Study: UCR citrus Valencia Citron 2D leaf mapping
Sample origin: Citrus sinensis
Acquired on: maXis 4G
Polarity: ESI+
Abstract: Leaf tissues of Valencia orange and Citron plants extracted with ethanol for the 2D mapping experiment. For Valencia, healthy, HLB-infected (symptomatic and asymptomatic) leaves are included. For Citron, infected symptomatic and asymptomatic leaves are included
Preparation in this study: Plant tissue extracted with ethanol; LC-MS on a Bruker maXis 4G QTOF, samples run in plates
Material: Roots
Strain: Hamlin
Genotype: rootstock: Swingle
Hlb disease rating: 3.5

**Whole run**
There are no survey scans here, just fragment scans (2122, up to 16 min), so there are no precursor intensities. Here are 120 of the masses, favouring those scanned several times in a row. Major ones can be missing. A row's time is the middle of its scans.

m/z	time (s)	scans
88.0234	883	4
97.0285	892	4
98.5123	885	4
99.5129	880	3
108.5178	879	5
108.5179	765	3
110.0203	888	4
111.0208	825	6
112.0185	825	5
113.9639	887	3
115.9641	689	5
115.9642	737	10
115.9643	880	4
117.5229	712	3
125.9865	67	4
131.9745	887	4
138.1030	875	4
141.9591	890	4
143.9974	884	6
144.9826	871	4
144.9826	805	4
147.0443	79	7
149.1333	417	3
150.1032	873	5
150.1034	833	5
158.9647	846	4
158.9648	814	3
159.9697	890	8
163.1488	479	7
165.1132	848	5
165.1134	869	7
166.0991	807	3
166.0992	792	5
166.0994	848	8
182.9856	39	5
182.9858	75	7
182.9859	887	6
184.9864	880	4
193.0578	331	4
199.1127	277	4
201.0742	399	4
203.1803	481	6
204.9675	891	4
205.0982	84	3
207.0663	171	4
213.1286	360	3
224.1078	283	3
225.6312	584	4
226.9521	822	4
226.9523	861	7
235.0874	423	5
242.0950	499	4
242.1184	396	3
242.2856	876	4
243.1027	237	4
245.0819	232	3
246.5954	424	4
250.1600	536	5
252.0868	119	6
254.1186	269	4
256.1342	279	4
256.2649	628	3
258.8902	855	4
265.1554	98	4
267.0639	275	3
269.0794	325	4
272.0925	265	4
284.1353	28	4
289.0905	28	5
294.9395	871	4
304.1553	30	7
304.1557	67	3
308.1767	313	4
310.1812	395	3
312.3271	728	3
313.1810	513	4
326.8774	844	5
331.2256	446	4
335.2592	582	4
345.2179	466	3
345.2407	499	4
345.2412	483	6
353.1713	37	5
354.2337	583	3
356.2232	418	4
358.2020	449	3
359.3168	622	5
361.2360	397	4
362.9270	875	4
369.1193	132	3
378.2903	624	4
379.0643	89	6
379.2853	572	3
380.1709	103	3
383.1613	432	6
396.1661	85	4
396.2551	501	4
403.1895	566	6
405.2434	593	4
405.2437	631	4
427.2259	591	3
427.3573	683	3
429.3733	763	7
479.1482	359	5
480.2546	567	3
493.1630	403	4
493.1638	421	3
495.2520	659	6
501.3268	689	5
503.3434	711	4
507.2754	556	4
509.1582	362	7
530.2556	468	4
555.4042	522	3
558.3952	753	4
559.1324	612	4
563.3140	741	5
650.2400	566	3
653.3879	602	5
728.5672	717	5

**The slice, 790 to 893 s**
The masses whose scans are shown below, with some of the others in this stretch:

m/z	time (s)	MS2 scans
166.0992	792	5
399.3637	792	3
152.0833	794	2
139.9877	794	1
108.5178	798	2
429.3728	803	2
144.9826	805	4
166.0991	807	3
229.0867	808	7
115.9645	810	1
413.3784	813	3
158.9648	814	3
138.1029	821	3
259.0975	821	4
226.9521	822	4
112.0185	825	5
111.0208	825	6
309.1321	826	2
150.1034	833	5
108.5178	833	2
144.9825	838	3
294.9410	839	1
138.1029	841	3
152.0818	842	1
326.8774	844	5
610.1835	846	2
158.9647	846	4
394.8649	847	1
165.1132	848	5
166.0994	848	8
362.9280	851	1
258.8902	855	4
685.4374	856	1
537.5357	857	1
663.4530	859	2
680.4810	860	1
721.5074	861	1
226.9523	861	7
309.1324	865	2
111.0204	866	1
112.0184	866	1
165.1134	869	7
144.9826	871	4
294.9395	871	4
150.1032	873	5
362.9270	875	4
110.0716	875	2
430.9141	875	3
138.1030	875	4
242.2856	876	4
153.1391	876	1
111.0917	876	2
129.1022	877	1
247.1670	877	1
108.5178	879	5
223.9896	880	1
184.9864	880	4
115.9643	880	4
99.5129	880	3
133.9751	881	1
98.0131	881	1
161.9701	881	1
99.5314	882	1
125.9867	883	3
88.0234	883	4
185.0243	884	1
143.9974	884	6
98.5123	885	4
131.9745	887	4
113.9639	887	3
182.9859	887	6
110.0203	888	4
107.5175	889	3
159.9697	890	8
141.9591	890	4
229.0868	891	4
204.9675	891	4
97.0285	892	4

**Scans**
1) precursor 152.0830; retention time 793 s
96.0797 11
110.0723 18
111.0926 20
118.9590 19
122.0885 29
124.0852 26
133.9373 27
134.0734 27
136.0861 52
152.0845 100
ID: Tentative composition C7H10N3O+. This scan alone may not settle the call.

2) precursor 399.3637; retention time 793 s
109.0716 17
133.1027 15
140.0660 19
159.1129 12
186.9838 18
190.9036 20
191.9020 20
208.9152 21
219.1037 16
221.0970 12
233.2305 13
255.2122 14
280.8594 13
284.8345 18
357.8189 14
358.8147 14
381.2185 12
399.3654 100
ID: Tentative composition C28H47O+. This scan alone may not settle the call. Some main peaks are unassigned, so the spectrum may be mixed.

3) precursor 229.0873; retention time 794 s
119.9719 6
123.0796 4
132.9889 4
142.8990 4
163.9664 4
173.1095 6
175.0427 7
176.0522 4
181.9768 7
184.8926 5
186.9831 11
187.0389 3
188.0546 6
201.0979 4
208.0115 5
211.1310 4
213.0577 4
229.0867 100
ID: Composition C14H13O3+; not identified further. This scan alone may not settle the call.

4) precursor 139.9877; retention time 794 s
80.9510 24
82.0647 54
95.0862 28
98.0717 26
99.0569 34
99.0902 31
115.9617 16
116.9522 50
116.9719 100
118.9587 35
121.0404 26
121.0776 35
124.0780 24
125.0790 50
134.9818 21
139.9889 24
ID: Unassigned.

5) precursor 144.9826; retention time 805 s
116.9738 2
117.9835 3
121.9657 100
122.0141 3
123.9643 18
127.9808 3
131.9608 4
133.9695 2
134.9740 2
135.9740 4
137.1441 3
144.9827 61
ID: Reads as inorganic or metal-containing ion.

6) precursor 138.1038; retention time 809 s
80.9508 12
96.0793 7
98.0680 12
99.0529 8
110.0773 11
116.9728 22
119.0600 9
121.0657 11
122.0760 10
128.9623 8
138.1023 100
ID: Tentative composition C7H12N3+. This scan alone may not settle the call.

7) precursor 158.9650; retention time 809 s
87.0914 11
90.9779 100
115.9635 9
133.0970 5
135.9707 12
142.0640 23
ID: Reads as salt cluster ion. This scan alone may not settle the call.

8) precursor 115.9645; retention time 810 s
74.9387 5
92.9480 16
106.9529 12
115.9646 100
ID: Reads as inorganic or metal-containing ion. This scan alone may not settle the call.

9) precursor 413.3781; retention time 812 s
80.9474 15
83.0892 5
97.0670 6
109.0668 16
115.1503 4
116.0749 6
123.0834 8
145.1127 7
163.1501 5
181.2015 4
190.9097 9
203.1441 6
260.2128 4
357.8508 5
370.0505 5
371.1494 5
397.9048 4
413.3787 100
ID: Tentative composition C29H49O+. This scan alone may not settle the call.

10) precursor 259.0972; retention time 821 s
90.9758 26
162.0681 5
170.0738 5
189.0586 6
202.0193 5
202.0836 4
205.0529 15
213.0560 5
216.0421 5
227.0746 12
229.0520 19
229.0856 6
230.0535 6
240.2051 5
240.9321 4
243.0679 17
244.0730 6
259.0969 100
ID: Tentative composition C15H15O4+. This scan alone may not settle the call.

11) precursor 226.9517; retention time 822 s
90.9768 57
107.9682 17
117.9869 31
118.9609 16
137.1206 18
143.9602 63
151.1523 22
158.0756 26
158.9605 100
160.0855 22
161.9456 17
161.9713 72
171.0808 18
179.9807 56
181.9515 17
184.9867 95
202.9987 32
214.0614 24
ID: Reads as salt cluster ion. This scan alone may not settle the call.

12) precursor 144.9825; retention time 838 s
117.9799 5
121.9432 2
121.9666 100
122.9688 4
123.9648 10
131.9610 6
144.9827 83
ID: Reads as inorganic or metal-containing ion.

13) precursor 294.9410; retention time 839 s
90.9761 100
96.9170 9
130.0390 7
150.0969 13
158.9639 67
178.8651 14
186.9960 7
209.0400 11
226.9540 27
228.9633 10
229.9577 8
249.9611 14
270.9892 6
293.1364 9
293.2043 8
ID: Reads as salt cluster ion.

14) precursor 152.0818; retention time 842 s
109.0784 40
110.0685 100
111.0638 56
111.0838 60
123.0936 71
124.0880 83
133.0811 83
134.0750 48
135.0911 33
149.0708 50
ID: Tentative composition C7H10N3O+.

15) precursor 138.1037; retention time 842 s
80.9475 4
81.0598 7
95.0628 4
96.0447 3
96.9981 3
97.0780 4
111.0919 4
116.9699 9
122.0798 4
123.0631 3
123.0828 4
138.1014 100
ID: Tentative composition C7H12N3+. This scan alone may not settle the call.

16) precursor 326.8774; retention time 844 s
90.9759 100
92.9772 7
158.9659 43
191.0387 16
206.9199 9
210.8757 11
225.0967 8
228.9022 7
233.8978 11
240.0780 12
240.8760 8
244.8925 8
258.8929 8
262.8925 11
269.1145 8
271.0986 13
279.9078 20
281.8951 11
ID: Reads as inorganic or metal-containing ion. This scan alone may not settle the call.

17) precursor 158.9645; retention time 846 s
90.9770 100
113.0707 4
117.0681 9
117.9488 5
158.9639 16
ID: Reads as salt cluster ion.

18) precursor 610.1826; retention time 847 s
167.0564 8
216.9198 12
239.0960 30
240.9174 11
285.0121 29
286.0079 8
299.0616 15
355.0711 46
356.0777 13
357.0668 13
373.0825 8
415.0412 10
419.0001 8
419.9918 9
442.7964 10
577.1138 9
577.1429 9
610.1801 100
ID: Reads as siloxane background ion. This scan alone may not settle the call.

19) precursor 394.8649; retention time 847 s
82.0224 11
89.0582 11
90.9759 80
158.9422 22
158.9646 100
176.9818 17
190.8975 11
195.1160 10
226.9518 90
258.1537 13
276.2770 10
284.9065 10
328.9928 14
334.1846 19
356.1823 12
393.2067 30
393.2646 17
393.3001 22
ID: Reads as inorganic or metal-containing ion. This scan alone may not settle the call.

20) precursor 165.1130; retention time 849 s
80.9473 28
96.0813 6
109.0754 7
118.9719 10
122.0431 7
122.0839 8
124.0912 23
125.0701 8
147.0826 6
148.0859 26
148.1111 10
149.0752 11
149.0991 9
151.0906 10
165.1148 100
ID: Tentative composition C8H13N4+. This scan alone may not settle the call.

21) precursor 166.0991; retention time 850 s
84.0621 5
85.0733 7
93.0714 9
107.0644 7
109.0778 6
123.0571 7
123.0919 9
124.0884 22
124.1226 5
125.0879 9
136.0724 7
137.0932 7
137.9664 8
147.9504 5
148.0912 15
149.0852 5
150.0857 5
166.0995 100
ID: Neutral losses: C2H2O to 124.0884. Small ions: 123.0919 C7H11N2+.

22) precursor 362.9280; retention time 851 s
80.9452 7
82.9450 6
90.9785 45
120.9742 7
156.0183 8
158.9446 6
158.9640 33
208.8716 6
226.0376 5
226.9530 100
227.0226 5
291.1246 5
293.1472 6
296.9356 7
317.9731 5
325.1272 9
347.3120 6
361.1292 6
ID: Reads as salt cluster ion.

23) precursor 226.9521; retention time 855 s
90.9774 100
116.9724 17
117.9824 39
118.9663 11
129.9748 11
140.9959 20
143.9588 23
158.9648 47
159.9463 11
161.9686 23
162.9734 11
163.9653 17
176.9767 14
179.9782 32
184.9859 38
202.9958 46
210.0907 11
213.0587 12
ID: Reads as salt cluster ion. This scan alone may not settle the call.

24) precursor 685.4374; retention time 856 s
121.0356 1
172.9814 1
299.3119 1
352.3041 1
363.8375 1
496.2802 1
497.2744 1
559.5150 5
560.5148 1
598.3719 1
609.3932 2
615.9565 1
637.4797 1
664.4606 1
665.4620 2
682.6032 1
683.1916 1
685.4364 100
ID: Tentative composition C42H63NaO4P+. This ion alone may not settle the call.

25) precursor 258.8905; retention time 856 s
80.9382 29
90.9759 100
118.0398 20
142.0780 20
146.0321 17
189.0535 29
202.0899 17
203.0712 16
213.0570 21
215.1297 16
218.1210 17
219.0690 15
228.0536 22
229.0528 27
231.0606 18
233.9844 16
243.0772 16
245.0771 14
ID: Probably not a sample metabolite as such: salt cluster ion, CH5O4Cl2Na3K+. This scan alone may not settle the call.

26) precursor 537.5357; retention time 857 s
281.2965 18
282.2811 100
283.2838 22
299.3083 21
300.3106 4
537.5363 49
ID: [M+H]+ of C34H68N2O2; a weak lead is N-[2-(hexadecanoylamino)ethyl]hexadecanamide, CCCCCCCCCCCCCCCC(=O)NCCNC(=O)CCCCCCCCCCCCCCC or something close to it. Likely class: Fatty Acyls.
Fragment ions:
- m/z 537.5363 precursor
- m/z 282.2811 C18H36NO+
- m/z 281.2965 C18H37N2+

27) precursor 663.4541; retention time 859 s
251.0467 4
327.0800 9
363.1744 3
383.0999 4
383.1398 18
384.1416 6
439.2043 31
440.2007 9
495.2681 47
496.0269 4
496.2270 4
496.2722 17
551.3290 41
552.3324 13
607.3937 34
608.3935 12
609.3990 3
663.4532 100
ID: [M+H]+, C42H63O4P, CC(C)(C)c1ccc(OP(=O)(Oc2ccc(C(C)(C)C)cc2C(C)(C)C)Oc2ccc(C(C)(C)C)cc2C(C)(C)C)c(C(C)(C)C)c1, Tris(2,4-di-tert-butylphenyl)phosphate [level 2]. (Organic acids and derivatives / Organic phosphoric acids and derivatives).
Fragment ions:
- m/z 663.4532 precursor
- m/z 607.3937 C38H56O4P+ (loss of C4H8)
- m/z 551.3290 C34H48O4P+
- m/z 495.2681 C30H40O4P+
- m/z 439.2043 C26H32O4P+
- m/z 383.1398 C22H24O4P+

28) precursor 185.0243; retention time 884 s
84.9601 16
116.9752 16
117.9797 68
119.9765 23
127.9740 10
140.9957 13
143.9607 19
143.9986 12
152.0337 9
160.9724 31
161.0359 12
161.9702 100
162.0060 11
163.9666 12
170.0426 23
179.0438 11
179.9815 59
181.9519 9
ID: Reads as inorganic or metal-containing ion.

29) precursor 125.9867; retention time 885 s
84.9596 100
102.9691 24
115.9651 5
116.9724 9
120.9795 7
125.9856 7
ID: Probably not a sample metabolite as such: calcium adduct ion, CaC3H4NO2+.

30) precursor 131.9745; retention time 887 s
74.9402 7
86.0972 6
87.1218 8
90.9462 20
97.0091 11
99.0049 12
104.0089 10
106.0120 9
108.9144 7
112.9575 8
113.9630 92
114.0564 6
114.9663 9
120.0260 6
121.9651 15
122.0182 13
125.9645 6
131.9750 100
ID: Reads as inorganic or metal-containing ion.

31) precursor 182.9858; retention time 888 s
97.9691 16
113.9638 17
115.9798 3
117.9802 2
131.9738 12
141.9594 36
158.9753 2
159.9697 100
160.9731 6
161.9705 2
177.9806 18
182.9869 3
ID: Reads as inorganic or metal-containing ion.

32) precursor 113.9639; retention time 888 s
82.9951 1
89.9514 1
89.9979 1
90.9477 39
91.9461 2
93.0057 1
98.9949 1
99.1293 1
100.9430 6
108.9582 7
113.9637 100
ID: Probably not a sample metabolite as such: iron adduct ion, FeC2H4NO+.

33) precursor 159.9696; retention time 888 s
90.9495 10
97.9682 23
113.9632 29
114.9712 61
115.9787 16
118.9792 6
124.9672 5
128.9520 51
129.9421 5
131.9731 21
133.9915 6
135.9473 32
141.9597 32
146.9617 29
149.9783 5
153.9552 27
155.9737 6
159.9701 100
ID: Reads as inorganic or metal-containing ion.

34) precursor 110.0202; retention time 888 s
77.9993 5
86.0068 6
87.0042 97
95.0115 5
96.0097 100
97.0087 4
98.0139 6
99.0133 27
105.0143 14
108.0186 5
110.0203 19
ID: Reads as inorganic or metal-containing ion. This scan alone may not settle the call.

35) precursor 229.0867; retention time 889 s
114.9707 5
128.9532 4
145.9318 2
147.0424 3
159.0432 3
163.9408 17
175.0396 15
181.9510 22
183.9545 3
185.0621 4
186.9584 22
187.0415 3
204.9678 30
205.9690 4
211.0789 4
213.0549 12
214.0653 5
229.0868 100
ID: Likely formula C14H12O3 ([M+H]+, ion C14H13O3+).

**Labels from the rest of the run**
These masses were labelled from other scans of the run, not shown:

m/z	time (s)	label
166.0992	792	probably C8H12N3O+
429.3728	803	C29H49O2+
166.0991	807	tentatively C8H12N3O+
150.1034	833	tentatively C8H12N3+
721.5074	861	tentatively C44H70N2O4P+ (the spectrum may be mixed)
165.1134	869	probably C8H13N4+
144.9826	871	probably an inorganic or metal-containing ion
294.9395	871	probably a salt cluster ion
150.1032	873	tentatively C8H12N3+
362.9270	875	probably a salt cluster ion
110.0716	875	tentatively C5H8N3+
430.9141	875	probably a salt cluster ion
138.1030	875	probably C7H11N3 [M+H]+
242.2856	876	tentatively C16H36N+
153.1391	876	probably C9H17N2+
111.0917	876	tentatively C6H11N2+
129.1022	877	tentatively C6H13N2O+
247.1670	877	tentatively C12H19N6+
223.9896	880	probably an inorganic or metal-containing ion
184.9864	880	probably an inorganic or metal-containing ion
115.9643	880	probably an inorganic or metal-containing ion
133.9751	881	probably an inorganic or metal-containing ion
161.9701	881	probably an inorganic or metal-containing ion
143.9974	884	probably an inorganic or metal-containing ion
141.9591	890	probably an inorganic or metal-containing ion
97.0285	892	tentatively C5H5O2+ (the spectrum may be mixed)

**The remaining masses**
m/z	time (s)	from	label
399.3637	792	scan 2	tentatively C28H47O+ (the spectrum may be mixed)
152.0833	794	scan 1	tentatively C7H10N3O+
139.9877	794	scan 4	unassigned
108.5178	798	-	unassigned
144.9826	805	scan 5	probably an inorganic or metal-containing ion
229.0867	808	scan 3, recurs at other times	probably C14H13O3+ (perhaps background, or a peak's tail)
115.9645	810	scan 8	probably an inorganic or metal-containing ion
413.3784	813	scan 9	tentatively C29H49O+
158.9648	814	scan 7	probably a salt cluster ion
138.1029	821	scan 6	tentatively C7H12N3+
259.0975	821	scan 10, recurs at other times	tentatively C15H15O4+ (perhaps background, or a peak's tail)
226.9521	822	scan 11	probably a salt cluster ion
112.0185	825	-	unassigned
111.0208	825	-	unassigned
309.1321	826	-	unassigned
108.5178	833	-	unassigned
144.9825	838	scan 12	probably an inorganic or metal-containing ion
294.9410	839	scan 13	probably a salt cluster ion
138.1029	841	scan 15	tentatively C7H12N3+
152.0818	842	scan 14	tentatively C7H10N3O+
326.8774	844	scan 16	probably an inorganic or metal-containing ion
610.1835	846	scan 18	probably a siloxane background ion
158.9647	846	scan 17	probably a salt cluster ion
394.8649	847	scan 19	probably an inorganic or metal-containing ion
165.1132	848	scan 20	tentatively C8H13N4+
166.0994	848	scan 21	unassigned
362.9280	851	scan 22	probably a salt cluster ion
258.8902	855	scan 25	probably a salt cluster ion
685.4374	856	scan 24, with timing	probably [M+Na]+ of the molecule that gives 663.4530 (putatively Tris(2,4-di-tert-butylphenyl)phosphate), usually a lab contaminant
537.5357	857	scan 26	tentatively N-[2-(hexadecanoylamino)ethyl]hexadecanamide or an isomer, C34H68N2O2 [M+H]+, usually a lab contaminant
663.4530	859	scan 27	putatively Tris(2,4-di-tert-butylphenyl)phosphate, C42H63O4P [M+H]+, usually a lab contaminant
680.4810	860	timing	probably [M+NH4]+ of the molecule that gives 663.4530 (putatively Tris(2,4-di-tert-butylphenyl)phosphate), usually a lab contaminant
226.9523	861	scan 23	probably a salt cluster ion
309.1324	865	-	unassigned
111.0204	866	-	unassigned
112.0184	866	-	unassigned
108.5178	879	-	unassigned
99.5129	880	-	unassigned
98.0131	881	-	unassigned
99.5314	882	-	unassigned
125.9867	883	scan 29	probably a calcium adduct ion
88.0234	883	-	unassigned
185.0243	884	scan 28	probably an inorganic or metal-containing ion
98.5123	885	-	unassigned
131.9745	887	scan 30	probably an inorganic or metal-containing ion
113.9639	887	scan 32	probably an iron adduct ion
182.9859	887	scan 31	probably an inorganic or metal-containing ion
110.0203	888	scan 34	probably an inorganic or metal-containing ion
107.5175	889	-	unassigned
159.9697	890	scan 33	probably an inorganic or metal-containing ion
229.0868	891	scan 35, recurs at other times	probably C14H12O3 [M+H]+ (perhaps background, or a peak's tail)
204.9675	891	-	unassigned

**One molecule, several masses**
- At 859 s, 3 masses probably come from one molecule, putatively Tris(2,4-di-tert-butylphenyl)phosphate (C42H63O4P), usually a lab contaminant: 663.4530 [M+H]+, 685.4374 [M+Na]+ and 680.4810 [M+NH4]+.